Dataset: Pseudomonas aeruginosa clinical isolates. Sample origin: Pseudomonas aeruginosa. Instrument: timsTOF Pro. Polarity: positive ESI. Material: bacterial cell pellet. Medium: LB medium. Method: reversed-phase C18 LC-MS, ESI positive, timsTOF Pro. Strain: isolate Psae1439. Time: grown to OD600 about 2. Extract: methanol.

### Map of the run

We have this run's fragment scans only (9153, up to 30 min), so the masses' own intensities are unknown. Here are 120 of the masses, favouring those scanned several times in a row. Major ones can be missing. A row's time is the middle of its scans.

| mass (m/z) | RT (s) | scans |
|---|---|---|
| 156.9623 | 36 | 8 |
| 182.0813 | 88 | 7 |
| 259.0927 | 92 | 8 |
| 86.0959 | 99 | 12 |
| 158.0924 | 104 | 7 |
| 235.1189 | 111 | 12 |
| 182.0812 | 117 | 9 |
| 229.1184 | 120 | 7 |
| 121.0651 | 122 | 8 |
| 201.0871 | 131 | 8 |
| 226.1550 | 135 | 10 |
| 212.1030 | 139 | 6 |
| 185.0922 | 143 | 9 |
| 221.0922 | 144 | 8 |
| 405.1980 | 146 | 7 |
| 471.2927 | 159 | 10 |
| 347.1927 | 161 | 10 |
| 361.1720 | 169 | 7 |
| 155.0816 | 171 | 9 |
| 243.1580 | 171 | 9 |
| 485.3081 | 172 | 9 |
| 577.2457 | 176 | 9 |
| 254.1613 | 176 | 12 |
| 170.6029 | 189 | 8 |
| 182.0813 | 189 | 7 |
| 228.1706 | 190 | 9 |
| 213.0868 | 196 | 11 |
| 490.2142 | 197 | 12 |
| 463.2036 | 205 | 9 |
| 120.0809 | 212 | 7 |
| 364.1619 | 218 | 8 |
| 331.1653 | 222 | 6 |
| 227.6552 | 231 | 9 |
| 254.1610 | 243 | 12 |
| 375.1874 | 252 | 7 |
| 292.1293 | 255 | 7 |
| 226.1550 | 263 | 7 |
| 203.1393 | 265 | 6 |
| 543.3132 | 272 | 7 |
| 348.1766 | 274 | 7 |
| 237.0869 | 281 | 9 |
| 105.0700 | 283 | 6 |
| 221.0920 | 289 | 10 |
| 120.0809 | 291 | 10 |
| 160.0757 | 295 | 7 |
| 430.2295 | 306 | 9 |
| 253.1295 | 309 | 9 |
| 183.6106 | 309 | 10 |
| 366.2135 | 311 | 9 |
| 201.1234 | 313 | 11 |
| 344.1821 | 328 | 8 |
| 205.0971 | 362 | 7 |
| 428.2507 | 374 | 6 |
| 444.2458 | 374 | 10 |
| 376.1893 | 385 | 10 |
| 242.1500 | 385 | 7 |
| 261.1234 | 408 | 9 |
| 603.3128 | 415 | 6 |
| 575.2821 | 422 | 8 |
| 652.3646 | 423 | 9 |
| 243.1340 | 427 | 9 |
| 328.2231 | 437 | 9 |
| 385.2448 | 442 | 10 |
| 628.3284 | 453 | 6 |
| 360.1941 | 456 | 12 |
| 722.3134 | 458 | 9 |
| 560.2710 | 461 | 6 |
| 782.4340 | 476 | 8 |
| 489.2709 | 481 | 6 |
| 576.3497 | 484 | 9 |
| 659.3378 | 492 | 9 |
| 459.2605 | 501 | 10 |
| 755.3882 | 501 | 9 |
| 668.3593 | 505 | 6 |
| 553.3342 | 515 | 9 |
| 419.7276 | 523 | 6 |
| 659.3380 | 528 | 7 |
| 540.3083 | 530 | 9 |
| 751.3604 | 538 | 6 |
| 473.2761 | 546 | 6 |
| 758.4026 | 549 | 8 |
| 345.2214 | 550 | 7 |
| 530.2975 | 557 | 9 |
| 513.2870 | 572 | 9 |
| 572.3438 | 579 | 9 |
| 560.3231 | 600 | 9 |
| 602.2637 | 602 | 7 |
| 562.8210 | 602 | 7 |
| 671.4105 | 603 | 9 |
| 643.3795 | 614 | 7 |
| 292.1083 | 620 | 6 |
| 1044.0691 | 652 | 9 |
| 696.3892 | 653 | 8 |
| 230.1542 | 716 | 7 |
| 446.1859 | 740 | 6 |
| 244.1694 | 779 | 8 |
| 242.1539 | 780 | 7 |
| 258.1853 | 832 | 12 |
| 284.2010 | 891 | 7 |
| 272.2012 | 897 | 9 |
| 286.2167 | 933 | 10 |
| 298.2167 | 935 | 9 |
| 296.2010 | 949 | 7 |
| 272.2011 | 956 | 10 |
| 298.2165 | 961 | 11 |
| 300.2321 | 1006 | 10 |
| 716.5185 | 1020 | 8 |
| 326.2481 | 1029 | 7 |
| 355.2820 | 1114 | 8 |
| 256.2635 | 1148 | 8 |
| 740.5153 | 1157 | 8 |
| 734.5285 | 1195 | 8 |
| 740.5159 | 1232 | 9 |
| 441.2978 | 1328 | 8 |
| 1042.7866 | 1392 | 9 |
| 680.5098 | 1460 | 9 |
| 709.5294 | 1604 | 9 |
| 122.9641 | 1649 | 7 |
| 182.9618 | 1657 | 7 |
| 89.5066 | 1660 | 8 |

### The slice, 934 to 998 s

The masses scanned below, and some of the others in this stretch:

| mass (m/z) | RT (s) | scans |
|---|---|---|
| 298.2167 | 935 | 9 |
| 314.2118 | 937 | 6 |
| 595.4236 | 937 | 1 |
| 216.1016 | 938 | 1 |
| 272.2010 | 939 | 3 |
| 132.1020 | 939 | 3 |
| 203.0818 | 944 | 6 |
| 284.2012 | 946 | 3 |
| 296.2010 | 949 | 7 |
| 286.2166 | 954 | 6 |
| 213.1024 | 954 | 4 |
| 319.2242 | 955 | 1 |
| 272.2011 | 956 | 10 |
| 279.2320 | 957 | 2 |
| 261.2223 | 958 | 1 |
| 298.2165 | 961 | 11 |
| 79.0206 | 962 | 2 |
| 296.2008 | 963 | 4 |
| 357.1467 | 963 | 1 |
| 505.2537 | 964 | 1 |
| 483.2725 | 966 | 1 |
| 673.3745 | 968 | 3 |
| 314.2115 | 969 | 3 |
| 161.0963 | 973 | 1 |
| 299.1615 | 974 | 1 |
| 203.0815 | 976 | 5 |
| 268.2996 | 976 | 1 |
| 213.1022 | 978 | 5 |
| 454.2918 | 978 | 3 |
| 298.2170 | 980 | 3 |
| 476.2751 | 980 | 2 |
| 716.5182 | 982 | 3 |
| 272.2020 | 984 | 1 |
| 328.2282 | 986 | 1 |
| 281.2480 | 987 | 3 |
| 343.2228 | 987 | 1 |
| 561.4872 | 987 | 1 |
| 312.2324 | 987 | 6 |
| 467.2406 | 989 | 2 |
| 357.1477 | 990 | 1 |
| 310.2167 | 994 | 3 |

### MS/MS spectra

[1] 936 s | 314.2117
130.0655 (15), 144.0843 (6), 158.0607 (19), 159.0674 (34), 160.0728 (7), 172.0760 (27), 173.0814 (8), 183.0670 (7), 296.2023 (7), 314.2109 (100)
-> Level 3: related to the [M+H]+ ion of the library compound, CCCCCC=CCc1c(C)c(O)c2ccccc2[n+]1[O-], with +C2H4 (+28.0313 Da). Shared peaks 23, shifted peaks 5. That gives C20H27NO2 ([M+H]+). Treat the relationship as a lead only.

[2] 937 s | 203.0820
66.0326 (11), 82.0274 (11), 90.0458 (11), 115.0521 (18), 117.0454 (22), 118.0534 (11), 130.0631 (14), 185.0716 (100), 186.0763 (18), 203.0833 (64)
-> Neutral losses: H2O to 185.0716. Candidate ion formulas, none certain: C11H11N2O2+, score 0.98. If right, neutral C11H10N2O2, [M+H]+. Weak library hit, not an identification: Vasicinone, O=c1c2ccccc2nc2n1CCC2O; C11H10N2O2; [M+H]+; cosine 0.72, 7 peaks.

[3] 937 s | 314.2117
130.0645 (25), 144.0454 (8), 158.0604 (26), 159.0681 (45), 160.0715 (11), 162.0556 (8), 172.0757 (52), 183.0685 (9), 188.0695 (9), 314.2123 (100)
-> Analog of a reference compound (CCCCCC=CCc1c(C)c(O)c2ccccc2[n+]1[O-]); mass difference +28.0313, +C2H4. 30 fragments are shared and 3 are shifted. That gives C20H27NO2 ([M+H]+). The formula is firmer than the structure.

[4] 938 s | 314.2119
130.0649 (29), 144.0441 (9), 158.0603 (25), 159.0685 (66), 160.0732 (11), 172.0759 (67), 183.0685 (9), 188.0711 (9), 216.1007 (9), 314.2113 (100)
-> C20H28NO2+; most likely C20H27NO2 as [M+H]+. No structure assigned. Class: Quinolines and derivatives.

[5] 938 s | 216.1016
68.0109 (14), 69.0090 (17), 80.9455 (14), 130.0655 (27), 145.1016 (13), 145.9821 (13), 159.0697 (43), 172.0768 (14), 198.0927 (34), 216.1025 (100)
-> C13H14NO2+; most likely C13H13NO2 as [M+H]+. No structure assigned.

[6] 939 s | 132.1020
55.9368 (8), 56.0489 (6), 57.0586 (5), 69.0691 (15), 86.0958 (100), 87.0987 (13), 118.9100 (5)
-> C6H14NO2+; most likely C6H13NO2 as [M+H]+. No structure assigned.
Structure candidates for C6H13NO2 [M+H]+, most likely first:
  0.30 Isoleucine, CCC(C)C(N)C(=O)O
  0.06 Leucine, CC(C)CC(N)C(=O)O
  0.64 none of these

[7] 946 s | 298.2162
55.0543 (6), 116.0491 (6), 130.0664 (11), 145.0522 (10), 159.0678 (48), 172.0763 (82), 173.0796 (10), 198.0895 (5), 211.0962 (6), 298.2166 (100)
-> C20H28NO+; most likely C20H27NO as [M+H]+. No structure assigned.
Structure candidates for C20H27NO [M+H]+, most likely first:
  0.22 2-[(Z)-undec-4-enyl]-1H-quinolin-4-one, CCCCCCC=CCCCc1cc(=O)c2ccccc2[nH]1
  0.78 none of these

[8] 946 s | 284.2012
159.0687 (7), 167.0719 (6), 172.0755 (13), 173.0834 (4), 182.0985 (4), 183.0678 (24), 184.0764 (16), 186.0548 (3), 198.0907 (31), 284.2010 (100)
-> Best formula C19H25NO as [M+H]+; not identified further.

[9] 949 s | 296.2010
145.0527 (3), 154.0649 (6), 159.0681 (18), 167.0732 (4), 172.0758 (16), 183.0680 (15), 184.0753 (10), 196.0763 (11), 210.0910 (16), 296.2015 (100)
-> Precursor ion composition C20H26NO+; no structure assigned.

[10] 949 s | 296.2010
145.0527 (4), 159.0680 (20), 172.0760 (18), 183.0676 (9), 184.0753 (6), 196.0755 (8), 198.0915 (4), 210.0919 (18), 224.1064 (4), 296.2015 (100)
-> Precursor ion composition C20H26NO+; no structure assigned.

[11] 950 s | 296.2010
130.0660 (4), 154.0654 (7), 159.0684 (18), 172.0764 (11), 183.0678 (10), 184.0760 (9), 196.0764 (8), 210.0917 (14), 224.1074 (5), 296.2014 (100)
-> Precursor ion composition C20H26NO+; no structure assigned.

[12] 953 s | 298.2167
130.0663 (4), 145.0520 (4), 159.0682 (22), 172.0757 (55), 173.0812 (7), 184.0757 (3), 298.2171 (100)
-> C20H28NO+; most likely C20H27NO as [M+H]+. No structure assigned.
Structure candidates for C20H27NO [M+H]+, most likely first:
  0.22 2-[(Z)-undec-4-enyl]-1H-quinolin-4-one, CCCCCCC=CCCCc1cc(=O)c2ccccc2[nH]1
  0.78 none of these

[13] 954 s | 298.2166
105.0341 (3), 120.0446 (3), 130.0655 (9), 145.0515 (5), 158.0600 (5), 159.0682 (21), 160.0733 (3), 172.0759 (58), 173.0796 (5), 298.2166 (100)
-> C20H28NO+; most likely C20H27NO as [M+H]+. No structure assigned.
Structure candidates for C20H27NO [M+H]+, most likely first:
  0.22 2-[(Z)-undec-4-enyl]-1H-quinolin-4-one, CCCCCCC=CCCCc1cc(=O)c2ccccc2[nH]1
  0.78 none of these

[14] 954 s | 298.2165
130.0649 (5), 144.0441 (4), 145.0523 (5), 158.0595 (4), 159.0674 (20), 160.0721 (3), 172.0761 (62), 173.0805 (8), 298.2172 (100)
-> C20H28NO+; most likely C20H27NO as [M+H]+. No structure assigned.
Structure candidates for C20H27NO [M+H]+, most likely first:
  0.22 2-[(Z)-undec-4-enyl]-1H-quinolin-4-one, CCCCCCC=CCCCc1cc(=O)c2ccccc2[nH]1
  0.78 none of these

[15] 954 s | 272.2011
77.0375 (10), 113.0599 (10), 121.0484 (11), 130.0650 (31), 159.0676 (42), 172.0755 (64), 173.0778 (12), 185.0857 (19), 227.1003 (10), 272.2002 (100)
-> C18H26NO+; most likely C18H25NO as [M+H]+. No structure assigned.
Structure candidates for C18H25NO [M+H]+, most likely first:
  0.15 2-Nonylquinolin-4(1h)-One, CCCCCCCCCc1cc(=O)c2ccccc2[nH]1
  0.85 none of these

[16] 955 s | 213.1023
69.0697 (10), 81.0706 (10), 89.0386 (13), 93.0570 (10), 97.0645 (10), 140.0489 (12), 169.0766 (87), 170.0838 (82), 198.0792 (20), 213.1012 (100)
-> [M+H]+ of C13H12N2O. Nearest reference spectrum Harmine, Cc1nccc2c1[nH]c1cc(OC)ccc12; the fit is partial, so an isomer is as likely.

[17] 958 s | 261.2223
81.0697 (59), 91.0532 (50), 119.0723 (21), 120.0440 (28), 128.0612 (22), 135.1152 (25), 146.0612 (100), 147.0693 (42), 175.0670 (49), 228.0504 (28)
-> Ion formula C18H29O+; adduct and structure open. A better scan would help confirm this.

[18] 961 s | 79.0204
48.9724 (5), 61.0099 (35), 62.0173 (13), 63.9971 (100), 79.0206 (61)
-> Neutral losses: H2O to 61.0099. Ion formula C2H7OS+; adduct and structure open.
Structure candidates for C2H6OS [M+H]+, most likely first:
  0.09 Dimethyl sulfoxide, C[S+](C)[O-]
  0.07 2-Mercaptoethanol, OCCS
  0.04 methylsulfanyloxymethane, COSC
  0.04 C=S(C)O
  0.04 1-sulfanylethanol, CC(O)S
  0.72 none of these

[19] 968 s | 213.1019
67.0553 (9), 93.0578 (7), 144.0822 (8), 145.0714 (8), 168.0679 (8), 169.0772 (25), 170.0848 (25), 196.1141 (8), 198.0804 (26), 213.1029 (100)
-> Ion formula C13H13N2O+; adduct and structure open. A better scan would help confirm this.

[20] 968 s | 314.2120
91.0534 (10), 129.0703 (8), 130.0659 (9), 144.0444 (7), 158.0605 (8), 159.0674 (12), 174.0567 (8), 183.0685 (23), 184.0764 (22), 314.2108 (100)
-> Fragments with one fitting formula: 130.0659 C9H8N+, 129.0703 C10H9+. Often a marker: 130.0659 (indole methylene); isomers are possible. Candidate ion formulas, none certain: C20H28NO2+, score 0.84. If right, neutral C20H27NO2, [M+H]+. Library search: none.

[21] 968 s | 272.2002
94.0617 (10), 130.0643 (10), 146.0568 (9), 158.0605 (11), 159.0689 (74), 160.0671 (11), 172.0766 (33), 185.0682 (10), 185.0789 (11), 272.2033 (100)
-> No confident formula. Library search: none.

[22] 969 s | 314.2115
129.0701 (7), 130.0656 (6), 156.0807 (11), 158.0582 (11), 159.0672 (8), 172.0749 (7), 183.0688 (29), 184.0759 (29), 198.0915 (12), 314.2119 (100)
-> Fragments with one fitting formula: 156.0807 C11H10N+, 130.0656 C9H8N+, 129.0701 C10H9+. Often a marker: 130.0656 (indole methylene); isomers are possible. Candidate ion formulas, none certain: C20H28NO2+, score 0.91. If right, neutral C20H27NO2, [M+H]+. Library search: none.

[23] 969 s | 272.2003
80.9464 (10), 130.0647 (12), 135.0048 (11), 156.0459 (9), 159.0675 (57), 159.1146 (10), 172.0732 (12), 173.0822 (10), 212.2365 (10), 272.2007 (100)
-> C18H26NO+; most likely C18H25NO as [M+H]+. No structure assigned.

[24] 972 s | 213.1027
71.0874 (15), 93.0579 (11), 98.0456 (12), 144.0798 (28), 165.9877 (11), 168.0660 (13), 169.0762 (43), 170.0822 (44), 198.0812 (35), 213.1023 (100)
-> C13H13N2O+; most likely C13H12N2O as [M+H]+. No structure assigned.

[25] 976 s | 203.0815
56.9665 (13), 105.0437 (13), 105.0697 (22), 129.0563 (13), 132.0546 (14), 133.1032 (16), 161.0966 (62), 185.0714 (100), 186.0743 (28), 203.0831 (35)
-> Neutral losses: H2O to 185.0714. Tentatively Vasicinone, O=c1c2ccccc2nc2n1CCC2O (C11H10N2O2, [M+H]+).

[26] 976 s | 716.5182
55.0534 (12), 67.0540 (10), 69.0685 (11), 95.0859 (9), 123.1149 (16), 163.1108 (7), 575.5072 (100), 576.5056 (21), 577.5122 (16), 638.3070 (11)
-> Fragments are those of a phosphatidylethanolamine. Mass fits PE 34:2, C39H74NO8P, as [M+H]+.

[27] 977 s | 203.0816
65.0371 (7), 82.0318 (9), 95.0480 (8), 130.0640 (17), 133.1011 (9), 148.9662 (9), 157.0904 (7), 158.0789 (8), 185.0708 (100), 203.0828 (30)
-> Neutral losses: H2O to 185.0708. Likely Vasicinone, O=c1c2ccccc2nc2n1CCC2O (C11H10N2O2, [M+H]+).
Structure candidates for C11H10N2O2 [M+H]+, most likely first:
  0.84 Vasicinone, O=c1c2ccccc2nc2n1CCC2O
  0.16 none of these

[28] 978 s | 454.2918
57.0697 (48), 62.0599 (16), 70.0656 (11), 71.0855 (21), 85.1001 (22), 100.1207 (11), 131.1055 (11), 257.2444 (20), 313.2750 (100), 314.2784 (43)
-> lysophosphatidylethanolamine; LPE 16:0; C21H44NO7P; [M+H]+.

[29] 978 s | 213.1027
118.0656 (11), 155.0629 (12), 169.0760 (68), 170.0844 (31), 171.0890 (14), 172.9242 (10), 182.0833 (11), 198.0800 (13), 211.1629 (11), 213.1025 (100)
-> C13H13N2O+; most likely C13H12N2O as [M+H]+. No structure assigned. A better scan would help confirm this.
Structure candidates for C13H12N2O [M+H]+, most likely first:
  0.32 6-Methoxyharman, COc1ccc2[nH]c3c(C)nccc3c2c1
  0.18 Harmine, COc1ccc2c(c1)[nH]c1c(C)nccc12
  0.06 7-methoxy-1-methyl-2H-pyrido[3,4-b]indole, COc1ccc2c3cc[nH]c(C)c-3nc2c1
  0.44 none of these

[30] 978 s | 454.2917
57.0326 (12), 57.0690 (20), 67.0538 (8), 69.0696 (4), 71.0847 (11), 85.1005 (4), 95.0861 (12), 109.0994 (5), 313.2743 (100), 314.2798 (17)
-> LPE 16:0, C21H44NO7P, [M+H]+; lysophosphatidylethanolamine by its class-specific fragments.

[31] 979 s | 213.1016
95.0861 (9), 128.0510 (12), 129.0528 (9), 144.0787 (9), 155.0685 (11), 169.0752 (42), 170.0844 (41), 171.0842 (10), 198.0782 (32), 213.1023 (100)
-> C13H13N2O+; most likely C13H12N2O as [M+H]+. No structure assigned. A better scan would help confirm this.
Structure candidates for C13H12N2O [M+H]+, most likely first:
  0.35 Harmine, COc1ccc2c(c1)[nH]c1c(C)nccc12
  0.15 6-Methoxyharman, COc1ccc2[nH]c3c(C)nccc3c2c1
  0.03 7-methoxy-1-methyl-2H-pyrido[3,4-b]indole, COc1ccc2c3cc[nH]c(C)c-3nc2c1
  0.47 none of these

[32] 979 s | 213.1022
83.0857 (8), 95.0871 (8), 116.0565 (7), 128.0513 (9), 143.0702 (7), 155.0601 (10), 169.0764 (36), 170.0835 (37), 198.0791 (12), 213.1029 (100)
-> [M+H]+ of C13H12N2O. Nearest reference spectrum Harmine, COc1ccc2c(c1)[nH]c1c(C)nccc12; the fit is partial, so an isomer is as likely.

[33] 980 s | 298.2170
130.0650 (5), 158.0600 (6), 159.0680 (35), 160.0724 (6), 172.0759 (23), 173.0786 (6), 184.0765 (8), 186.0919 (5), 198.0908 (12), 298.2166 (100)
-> C20H28NO+; most likely C20H27NO as [M+H]+. No structure assigned. Class: Quinolines and derivatives.

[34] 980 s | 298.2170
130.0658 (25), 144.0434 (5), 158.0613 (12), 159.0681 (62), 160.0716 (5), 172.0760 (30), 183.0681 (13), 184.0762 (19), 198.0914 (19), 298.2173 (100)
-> Fragments with one fitting formula: 130.0658 C9H8N+. Often a marker: 130.0658 (indole methylene); isomers are possible. Candidate ion formulas, none certain: C20H28NO+, score 0.89. If right, neutral C20H27NO, [M+H]+. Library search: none.

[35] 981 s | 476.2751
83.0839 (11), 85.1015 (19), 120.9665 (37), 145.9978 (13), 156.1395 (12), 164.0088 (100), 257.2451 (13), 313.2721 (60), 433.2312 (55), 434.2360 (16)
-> Comes out with scan 28, and the two masses fit one molecule, C21H44NO7P, as [M+H]+ there and [M+Na]+ here. Tentatively the lipid LPE 16:0 (C21H44NO7P, [M+Na]+). A better scan would help confirm this.

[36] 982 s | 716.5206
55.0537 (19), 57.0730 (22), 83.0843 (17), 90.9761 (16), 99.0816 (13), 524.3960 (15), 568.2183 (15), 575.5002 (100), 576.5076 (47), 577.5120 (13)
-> PE 34:2, C39H74NO8P, [M+H]+; phosphatidylethanolamine by its class-specific fragments.

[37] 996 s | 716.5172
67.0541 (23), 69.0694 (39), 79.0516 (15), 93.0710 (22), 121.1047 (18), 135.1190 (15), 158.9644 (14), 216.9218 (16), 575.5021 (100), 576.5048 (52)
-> Fragments with one fitting formula: 69.0694 C5H9+, 67.0541 C5H7+. No confident formula. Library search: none.

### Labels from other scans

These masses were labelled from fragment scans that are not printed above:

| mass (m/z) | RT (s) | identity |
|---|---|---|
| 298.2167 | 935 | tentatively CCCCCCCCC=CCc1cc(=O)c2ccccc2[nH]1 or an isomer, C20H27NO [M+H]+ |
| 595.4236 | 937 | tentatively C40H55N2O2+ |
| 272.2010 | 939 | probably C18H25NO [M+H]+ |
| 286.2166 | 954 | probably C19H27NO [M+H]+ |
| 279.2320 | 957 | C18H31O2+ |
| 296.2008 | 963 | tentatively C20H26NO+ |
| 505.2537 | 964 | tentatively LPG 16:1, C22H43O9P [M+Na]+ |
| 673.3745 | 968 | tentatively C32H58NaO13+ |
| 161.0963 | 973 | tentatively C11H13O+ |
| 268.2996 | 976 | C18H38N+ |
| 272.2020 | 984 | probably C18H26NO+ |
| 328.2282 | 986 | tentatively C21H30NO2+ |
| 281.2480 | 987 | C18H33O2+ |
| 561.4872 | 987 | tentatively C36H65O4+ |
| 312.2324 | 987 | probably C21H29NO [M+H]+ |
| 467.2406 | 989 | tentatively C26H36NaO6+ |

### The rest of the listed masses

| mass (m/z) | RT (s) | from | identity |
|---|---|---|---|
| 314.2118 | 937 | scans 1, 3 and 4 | probably C20H27NO2 [M+H]+ |
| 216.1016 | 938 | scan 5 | probably C13H13NO2 [M+H]+ |
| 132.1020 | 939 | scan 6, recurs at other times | probably C6H13NO2 [M+H]+ (perhaps background, or a peak's tail) |
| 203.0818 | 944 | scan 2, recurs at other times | not assigned (perhaps background, or a peak's tail) |
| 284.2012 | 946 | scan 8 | probably C19H25NO [M+H]+ |
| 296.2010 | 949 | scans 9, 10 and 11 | C20H26NO+ |
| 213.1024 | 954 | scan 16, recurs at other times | tentatively Harmine or an isomer, C13H12N2O [M+H]+ (perhaps background, or a peak's tail) |
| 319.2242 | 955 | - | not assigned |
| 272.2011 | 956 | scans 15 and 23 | probably C18H25NO [M+H]+ |
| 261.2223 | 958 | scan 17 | probably C18H29O+ |
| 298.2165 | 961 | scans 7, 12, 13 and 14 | probably C20H27NO [M+H]+ |
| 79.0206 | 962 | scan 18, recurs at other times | C2H7OS+ (perhaps background, or a peak's tail) |
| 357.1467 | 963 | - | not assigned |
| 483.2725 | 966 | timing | probably [M+H]+ of the molecule that gives 505.2537 (tentatively LPG 16:1) |
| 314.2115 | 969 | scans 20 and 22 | not assigned |
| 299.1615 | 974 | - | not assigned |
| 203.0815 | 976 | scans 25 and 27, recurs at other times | likely Vasicinone, C11H10N2O2 [M+H]+ (perhaps background, or a peak's tail) |
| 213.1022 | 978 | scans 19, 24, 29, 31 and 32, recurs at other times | tentatively Harmine or an isomer, C13H12N2O [M+H]+ (perhaps background, or a peak's tail) |
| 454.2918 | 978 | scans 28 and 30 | LPE 16:0, C21H44NO7P [M+H]+ |
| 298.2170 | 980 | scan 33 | probably C20H27NO [M+H]+ |
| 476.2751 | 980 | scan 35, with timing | probably [M+Na]+ of the molecule that gives 454.2918 (LPE 16:0) |
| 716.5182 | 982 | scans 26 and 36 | PE 34:2, C39H74NO8P [M+H]+ |
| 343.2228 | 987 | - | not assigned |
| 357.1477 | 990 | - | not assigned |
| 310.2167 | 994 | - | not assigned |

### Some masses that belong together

- At 964 s, 2 masses probably come from one molecule, tentatively LPG 16:1 (C22H43O9P): 505.2537 [M+Na]+ and 483.2725 [M+H]+.
- At 978 s, 2 masses probably come from one molecule, LPE 16:0 (C21H44NO7P): 454.2918 [M+H]+ and 476.2751 [M+Na]+.